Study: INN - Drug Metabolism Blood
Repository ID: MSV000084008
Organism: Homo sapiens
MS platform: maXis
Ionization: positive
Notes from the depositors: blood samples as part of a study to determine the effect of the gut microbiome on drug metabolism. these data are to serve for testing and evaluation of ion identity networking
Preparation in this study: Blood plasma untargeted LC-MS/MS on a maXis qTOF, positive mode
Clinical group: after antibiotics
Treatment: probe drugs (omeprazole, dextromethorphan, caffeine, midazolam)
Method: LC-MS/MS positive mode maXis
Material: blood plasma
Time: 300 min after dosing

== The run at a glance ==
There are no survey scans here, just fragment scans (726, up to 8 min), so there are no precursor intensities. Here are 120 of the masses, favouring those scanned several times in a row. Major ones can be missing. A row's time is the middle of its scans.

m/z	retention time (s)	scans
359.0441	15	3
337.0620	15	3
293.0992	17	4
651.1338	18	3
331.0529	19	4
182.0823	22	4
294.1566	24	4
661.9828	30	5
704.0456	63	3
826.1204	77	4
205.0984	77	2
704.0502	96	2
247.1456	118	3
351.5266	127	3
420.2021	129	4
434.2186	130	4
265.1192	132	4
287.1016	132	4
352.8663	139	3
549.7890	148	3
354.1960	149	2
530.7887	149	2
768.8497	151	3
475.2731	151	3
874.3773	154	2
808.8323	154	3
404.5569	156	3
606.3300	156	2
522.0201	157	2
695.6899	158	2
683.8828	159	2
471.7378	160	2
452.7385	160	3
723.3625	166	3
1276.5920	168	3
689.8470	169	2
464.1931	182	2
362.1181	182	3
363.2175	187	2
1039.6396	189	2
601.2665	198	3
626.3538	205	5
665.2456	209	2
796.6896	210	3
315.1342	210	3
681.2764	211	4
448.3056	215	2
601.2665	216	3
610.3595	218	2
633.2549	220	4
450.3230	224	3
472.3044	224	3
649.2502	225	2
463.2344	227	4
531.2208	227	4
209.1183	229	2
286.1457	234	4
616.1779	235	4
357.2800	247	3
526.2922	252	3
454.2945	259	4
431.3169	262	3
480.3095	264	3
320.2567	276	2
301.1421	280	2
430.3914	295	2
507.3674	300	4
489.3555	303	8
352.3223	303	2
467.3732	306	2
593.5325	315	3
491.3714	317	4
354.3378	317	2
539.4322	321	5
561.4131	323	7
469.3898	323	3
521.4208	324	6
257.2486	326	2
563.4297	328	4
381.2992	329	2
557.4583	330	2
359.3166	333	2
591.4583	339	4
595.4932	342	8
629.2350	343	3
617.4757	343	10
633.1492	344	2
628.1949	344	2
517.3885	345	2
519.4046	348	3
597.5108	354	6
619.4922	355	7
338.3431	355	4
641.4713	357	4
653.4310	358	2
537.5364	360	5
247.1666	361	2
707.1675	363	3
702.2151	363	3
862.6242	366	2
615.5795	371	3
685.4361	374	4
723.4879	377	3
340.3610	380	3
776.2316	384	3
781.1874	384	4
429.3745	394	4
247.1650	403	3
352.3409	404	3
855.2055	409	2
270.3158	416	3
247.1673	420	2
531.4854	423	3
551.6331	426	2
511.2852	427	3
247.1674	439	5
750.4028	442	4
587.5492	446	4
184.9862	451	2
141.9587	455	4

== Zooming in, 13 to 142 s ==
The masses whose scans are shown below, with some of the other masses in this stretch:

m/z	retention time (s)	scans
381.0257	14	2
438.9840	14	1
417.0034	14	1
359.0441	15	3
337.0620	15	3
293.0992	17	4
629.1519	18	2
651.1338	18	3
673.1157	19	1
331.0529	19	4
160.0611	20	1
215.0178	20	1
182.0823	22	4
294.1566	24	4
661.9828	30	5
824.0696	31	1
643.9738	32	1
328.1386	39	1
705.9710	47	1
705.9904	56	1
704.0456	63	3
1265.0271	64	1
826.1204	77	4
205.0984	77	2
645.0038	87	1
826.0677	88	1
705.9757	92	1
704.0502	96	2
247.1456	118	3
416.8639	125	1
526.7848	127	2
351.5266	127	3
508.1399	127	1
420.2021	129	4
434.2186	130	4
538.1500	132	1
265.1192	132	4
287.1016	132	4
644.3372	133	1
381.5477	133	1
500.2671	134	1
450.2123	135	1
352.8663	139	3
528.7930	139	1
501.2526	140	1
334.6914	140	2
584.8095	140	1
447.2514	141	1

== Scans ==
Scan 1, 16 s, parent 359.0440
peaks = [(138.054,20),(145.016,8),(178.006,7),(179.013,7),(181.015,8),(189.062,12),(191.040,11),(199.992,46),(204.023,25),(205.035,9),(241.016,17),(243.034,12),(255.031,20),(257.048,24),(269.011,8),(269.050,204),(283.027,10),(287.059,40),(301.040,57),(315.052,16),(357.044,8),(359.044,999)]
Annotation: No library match. Candidate ion formulas, none certain: C15H11N4O5S+ 0.12.

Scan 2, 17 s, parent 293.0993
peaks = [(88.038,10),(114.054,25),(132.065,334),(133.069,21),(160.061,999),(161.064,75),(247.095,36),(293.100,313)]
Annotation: EDTA, C10H16N2O8, [M+H]+, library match (level 2). SMILES C(=O)(O)CN(CCN(CC(=O)O)CC(=O)O)CC(=O)O Stereochemistry is not determined.
Peak assignments: 88.038 = C3H6NO2+; 114.054 = C5H8NO2+; 132.065 = C5H10NO3+; 160.061 = C6H10NO4+; 247.095 = C9H15N2O6+; 293.100 = C10H17N2O8+ (precursor)

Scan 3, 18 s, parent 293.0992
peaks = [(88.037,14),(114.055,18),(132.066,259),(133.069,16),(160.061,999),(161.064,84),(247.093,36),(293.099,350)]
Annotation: Neutral formula C10H16N2O8 ([M+H]+); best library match EDTA, SMILES O=C(O)CN(CCN(CC(=O)O)CC(=O)O)CC(=O)O.
Peak assignments: 114.055 = C5H8NO2+; 132.066 = C5H10NO3+; 160.061 = C6H10NO4+; 247.093 = C9H15N2O6+; 293.099 = C10H17N2O8+ (precursor)

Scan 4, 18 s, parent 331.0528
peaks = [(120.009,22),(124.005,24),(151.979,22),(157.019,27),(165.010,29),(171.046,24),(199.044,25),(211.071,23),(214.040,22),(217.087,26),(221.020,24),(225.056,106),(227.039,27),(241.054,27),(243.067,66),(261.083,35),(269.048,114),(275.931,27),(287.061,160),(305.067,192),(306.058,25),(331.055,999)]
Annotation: Elutes with scan 2, and the two masses fit one molecule, C10H16N2O8, as [M+H]+ there and [M+K]+ here. That would make the ion C10H16KN2O8+.

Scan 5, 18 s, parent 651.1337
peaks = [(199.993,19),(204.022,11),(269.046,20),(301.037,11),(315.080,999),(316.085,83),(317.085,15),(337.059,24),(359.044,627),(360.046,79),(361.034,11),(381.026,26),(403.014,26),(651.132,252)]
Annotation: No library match. Candidate ion formulas, none certain: C32H27O15+ 0.29; C30H28NaO15+ 0.11.

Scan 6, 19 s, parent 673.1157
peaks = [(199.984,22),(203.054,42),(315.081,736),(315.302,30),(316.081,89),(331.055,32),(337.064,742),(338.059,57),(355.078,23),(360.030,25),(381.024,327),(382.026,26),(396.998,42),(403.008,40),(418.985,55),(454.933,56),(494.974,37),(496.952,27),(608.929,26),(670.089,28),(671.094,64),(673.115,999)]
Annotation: The ion at 337.064 would be the monomer if this is a proton-bound dimer. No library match. Candidate ion formulas, none certain: C27H30O18P+ 0.11.

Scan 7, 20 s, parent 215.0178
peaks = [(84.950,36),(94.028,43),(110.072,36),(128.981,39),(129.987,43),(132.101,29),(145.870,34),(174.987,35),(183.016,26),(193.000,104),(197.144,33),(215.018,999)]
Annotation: Best ion formula, uncertain: C6H8NaO7+. A better scan would help confirm this.

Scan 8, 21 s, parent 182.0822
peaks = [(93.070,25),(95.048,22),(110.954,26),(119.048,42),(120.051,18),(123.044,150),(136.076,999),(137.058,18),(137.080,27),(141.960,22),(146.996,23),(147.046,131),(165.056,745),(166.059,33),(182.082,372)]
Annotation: [M+H]+ of Tyrosine (C9H11NO3); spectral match. NC(Cc1ccc(O)cc1)C(=O)O.
Peak assignments: 119.048 = C8H7O+; 123.044 = C7H7O2+; 136.076 = C8H10NO+; 165.056 = C9H9O3+; 182.082 = C9H12NO3+ (precursor)

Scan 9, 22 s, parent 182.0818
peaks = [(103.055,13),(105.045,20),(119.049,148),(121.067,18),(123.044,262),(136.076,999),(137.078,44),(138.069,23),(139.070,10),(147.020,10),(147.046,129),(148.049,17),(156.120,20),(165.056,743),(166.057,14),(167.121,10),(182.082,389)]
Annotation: [M+H]+ of Tyrosine (C9H11NO3); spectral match. NC(Cc1ccc(O)cc1)C(=O)O.
Peak assignments: 119.049 = C8H7O+; 123.044 = C7H7O2+; 136.076 = C8H10NO+; 147.046 = C9H7O2+; 165.056 = C9H9O3+; 182.082 = C9H12NO3+ (precursor)

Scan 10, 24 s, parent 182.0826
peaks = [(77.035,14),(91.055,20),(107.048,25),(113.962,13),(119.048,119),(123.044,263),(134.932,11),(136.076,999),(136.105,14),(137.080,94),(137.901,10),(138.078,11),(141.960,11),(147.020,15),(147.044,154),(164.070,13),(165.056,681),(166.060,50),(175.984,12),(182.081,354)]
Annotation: Putatively Tyrosine (C9H11NO3, [M+H]+): C(c1ccc(O)cc1)C(N)C(=O)O.
Peak assignments: 91.055 = C7H7+; 119.048 = C8H7O+; 123.044 = C7H7O2+; 136.076 = C8H10NO+; 147.044 = C9H7O2+; 165.056 = C9H9O3+; 182.081 = C9H12NO3+ (precursor)

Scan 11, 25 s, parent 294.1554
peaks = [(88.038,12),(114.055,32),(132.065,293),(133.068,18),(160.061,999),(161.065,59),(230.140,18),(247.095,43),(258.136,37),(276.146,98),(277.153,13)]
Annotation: Likely formula C12H23NO7 ([M+H]+, ion C12H24NO7+). (p = 0.77). Likely class: Carboxylic acids and derivatives.
Peak assignments: 132.065 = C5H10NO3+; 160.061 = C6H10NO4+; 276.146 = C12H22NO6+

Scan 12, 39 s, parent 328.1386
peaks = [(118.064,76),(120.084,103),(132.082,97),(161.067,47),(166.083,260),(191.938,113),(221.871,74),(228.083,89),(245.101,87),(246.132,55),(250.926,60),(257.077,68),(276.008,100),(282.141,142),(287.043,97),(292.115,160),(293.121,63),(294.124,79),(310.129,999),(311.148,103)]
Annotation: Best ion formula, uncertain: C15H22NO7+. (p = 0.74).
Peak assignments: 118.064 = C8H8N+; 132.082 = C9H10N+; 245.101 = C11H17O6+; 246.132 = C11H20NO5+; 292.115 = C15H18NO5+; 310.129 = C15H20NO6+

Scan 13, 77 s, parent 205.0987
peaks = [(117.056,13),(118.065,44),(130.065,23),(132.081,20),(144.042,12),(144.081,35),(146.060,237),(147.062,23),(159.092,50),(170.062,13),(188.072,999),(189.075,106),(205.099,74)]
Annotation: Putatively Tryptophan (C11H12N2O2, [M+H]+): NC(Cc1c[nH]c2ccccc12)C(=O)O Alternative with the same formula: O=C(O)CNCc1c[nH]c2ccccc12.
Peak assignments: 118.065 = C8H8N+; 132.081 = C9H10N+; 144.081 = C10H10N+; 146.060 = C9H8NO+; 159.092 = C10H11N2+; 170.062 = C11H8NO+; 188.072 = C11H10NO2+; 205.099 = C11H13N2O2+ (precursor)

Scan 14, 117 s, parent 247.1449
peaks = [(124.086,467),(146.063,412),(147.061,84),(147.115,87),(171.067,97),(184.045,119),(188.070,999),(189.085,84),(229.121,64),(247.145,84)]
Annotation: Ion formula C14H19N2O2+; adduct and structure open. A better scan would help confirm this. (p = 0.98).
Peak assignments: 147.115 = C6H15N2O2+; 188.070 = C11H10NO2+; 247.145 = C14H19N2O2+ (precursor)

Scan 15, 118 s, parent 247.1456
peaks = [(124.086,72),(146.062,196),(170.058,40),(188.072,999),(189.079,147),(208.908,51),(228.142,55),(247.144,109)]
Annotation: Ion formula C14H19N2O2+; adduct and structure open. (p = 1.00).
Peak assignments: 146.062 = C9H8NO+; 170.058 = C11H8NO+; 188.072 = C11H10NO2+; 247.144 = C14H19N2O2+ (precursor)

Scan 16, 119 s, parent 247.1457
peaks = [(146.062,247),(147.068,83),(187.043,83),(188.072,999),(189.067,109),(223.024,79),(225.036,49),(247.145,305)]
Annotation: Ion formula C14H19N2O2+; adduct and structure open. (p = 0.99).
Peak assignments: 146.062 = C9H8NO+; 188.072 = C11H10NO2+; 189.067 = C10H9N2O2+; 247.145 = C14H19N2O2+ (precursor)

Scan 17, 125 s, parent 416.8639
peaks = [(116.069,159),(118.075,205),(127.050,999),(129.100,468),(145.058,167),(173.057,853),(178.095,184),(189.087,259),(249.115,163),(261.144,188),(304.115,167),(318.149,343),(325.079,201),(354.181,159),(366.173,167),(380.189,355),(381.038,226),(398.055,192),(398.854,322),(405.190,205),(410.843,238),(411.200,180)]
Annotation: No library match. No confident formula. Losses from the precursor: H2O to 398.854. Low-mass fragments fit 116.069 C5H10NO2+.

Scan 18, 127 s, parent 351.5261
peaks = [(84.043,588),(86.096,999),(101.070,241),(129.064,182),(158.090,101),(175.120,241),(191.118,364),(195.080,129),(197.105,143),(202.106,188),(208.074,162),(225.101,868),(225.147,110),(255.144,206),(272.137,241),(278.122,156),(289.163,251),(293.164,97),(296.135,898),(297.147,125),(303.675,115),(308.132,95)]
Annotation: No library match. No confident formula. Low-mass fragments fit 101.070 C4H9N2O+, 86.096 C5H12N+.

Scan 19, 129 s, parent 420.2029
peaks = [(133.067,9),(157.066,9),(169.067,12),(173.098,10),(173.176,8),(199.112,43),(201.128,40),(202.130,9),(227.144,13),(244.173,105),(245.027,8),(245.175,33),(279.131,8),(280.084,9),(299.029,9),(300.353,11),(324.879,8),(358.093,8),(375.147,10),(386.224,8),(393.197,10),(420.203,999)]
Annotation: Best ion formula, uncertain: C22H30NO7+.

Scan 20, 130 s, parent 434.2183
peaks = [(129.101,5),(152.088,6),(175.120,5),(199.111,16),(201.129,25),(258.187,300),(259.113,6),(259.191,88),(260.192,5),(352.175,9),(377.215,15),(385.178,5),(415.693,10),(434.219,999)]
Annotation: [M+H]+ of C23H31NO7; a weak lead is dextrorphan O-glucuronide, CN1CCC23CCCCC2C1Cc1ccc(OC2OC(C(=O)O)C(O)C(O)C2O)cc13 or something close to it. (p = 0.67).
Peak assignments: 199.111 = C14H15O+; 201.129 = C14H17O+; 258.187 = C17H24NO+; 434.219 = C23H32NO7+ (precursor)

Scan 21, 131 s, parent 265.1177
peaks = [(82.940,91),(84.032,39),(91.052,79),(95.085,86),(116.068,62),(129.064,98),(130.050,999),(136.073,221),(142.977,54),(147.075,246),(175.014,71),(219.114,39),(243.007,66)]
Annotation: Tentative: Phenylacetylglutamine (C13H16N2O4, [M+H]+), c1(CC(=O)NC(CCC(N)=O)C(=O)O)ccccc1, or a close isomer.
Peak assignments: 91.052 = C2H7N2O2+; 130.050 = C5H8NO3+; 147.075 = C5H11N2O3+

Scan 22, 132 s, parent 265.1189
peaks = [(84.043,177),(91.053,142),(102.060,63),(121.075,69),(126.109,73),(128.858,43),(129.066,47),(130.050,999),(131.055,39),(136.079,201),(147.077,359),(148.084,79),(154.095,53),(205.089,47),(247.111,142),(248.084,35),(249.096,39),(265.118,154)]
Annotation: C13H16N2O4, seen as [M+H]+; assigned to Phenylacetylglutamine, NC(=O)CCC(NC(=O)Cc1ccccc1)C(=O)O. (p = 0.93).
Peak assignments: 84.043 = C4H6NO+; 91.053 = C7H7+ benzyl/tropylium; 121.075 = C7H9N2+; 129.066 = C5H9N2O2+; 130.050 = C5H8NO3+; 147.077 = C5H11N2O3+; 265.118 = C13H17N2O4+ (precursor)
Ranked candidates for C13H16N2O4 [M+H]+: 93% Phenylacetylglutamine, NC(=O)CCC(NC(=O)Cc1ccccc1)C(=O)O; 7% other

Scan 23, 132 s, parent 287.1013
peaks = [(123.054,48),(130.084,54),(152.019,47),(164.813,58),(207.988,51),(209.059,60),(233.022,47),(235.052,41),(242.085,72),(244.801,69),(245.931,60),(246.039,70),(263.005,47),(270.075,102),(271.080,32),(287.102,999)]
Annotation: Comes out with scan 22, and the two masses fit one molecule, C13H16N2O4, as [M+H]+ there and [M+Na]+ here. So this ion is probably C13H16N2NaO4+.

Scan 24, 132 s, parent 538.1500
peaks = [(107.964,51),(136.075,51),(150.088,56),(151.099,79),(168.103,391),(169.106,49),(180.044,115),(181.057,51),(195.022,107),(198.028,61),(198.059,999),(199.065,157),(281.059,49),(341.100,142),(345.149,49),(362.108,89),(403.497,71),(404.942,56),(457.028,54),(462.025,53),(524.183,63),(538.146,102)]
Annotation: Best ion formula, uncertain: C23H28N3O10S+. (p = 0.58).
Peak assignments: 136.075 = C8H10NO+; 150.088 = C4H12N3O3+; 168.103 = C9H14NO2+; 538.146 = C23H28N3O10S+ (precursor)

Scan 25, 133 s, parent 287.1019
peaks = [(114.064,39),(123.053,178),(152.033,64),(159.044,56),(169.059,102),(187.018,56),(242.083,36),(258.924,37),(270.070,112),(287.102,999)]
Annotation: Elutes with scan 22, and the two masses fit one molecule, C13H16N2O4, as [M+H]+ there and [M+Na]+ here. C13H16N2O4, seen as [M+Na]+; assigned to Phenylacetylglutamine, NC(=O)CCC(NC(=O)Cc1ccccc1)C(=O)O. (p = 0.91).
Peak assignments: 123.053 = C4H8N2NaO+; 169.059 = C5H10N2NaO3+; 287.102 = C13H16N2NaO4+ (precursor)
Ranked candidates for C13H16N2O4 [M+Na]+: 91% Phenylacetylglutamine, NC(=O)CCC(NC(=O)Cc1ccccc1)C(=O)O; 9% other

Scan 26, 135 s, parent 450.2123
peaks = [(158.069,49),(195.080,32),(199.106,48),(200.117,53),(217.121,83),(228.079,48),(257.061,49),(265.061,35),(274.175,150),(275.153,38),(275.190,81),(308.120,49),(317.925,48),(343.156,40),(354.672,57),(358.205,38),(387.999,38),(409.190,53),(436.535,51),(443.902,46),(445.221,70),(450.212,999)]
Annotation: Likely formula C23H31NO8 ([M+H]+, ion C23H32NO8+). A better scan would help confirm this. (p = 0.77).
Peak assignments: 195.080 = C14H11O+; 217.121 = C14H17O2+; 228.079 = C17H10N+; 343.156 = C20H23O5+; 358.205 = C21H28NO4+; 409.190 = C21H29O8+; 450.212 = C23H32NO8+ (precursor)
Ranked candidates for C23H31NO8 [M+H]+: 8% C[N+]1([O-])CCC23CCCCC2C1Cc1ccc(OC2OC(C(=O)O)C(O)C(O)C2O)cc13 (in silico); 8% CN1CCC23CCCCC2C1C(O)c1ccc(OC2OC(C(=O)O)C(O)C(O)C2O)cc13; 84% other

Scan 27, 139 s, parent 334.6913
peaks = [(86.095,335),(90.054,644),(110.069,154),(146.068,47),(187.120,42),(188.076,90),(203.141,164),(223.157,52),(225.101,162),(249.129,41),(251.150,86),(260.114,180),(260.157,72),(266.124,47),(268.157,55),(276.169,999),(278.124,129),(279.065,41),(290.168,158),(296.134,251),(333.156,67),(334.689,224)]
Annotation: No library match. No confident formula. Low-mass fragments fit 90.054 C3H8NO2+, 86.095 C5H12N+.

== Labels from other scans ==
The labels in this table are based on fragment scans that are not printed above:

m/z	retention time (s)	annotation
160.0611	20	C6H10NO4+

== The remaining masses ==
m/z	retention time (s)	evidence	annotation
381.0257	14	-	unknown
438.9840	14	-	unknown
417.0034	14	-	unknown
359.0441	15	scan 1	unknown
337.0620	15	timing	probably [M+2Na-H]+ of the molecule that gives 293.0992 (putatively EDTA), usually a lab contaminant
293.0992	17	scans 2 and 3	putatively EDTA, C10H16N2O8 [M+H]+, usually a lab contaminant
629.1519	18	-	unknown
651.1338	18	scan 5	unknown
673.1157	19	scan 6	unknown
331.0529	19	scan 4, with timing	probably [M+K]+ of the molecule that gives 293.0992 (putatively EDTA), usually a lab contaminant
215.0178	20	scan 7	tentatively C6H8NaO7+
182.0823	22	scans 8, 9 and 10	putatively Tyrosine, C9H11NO3 [M+H]+
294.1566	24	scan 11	probably C12H23NO7 [M+H]+
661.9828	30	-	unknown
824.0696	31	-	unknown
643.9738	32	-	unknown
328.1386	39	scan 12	tentatively C15H22NO7+
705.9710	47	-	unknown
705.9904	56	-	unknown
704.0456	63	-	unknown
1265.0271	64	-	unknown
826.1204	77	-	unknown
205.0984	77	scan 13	putatively Tryptophan or an isomer, C11H12N2O2 [M+H]+
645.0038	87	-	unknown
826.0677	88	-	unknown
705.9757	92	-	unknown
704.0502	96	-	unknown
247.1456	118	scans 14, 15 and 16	probably C14H19N2O2+
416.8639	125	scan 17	unknown
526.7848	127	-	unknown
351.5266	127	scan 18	unknown
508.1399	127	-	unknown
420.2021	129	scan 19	tentatively C22H30NO7+
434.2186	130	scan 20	tentatively dextrorphan O-glucuronide or an isomer, C23H31NO7 [M+H]+
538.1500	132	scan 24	tentatively C23H28N3O10S+
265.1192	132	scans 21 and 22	Phenylacetylglutamine, C13H16N2O4 [M+H]+
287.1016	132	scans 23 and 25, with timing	probably [M+Na]+ of the molecule that gives 265.1192 (Phenylacetylglutamine)
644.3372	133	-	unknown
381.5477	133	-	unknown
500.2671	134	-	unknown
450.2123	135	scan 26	probably C23H31NO8 [M+H]+
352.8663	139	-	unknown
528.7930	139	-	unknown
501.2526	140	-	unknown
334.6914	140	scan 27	unknown
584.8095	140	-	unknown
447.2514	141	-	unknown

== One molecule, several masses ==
- At 17 s, 3 masses probably come from one molecule, putatively EDTA (C10H16N2O8), usually a lab contaminant: 293.0992 [M+H]+, 331.0529 [M+K]+ and 337.0620 [M+2Na-H]+.
- At 132 s, 2 masses probably come from one molecule, Phenylacetylglutamine (C13H16N2O4): 265.1192 [M+H]+ and 287.1016 [M+Na]+.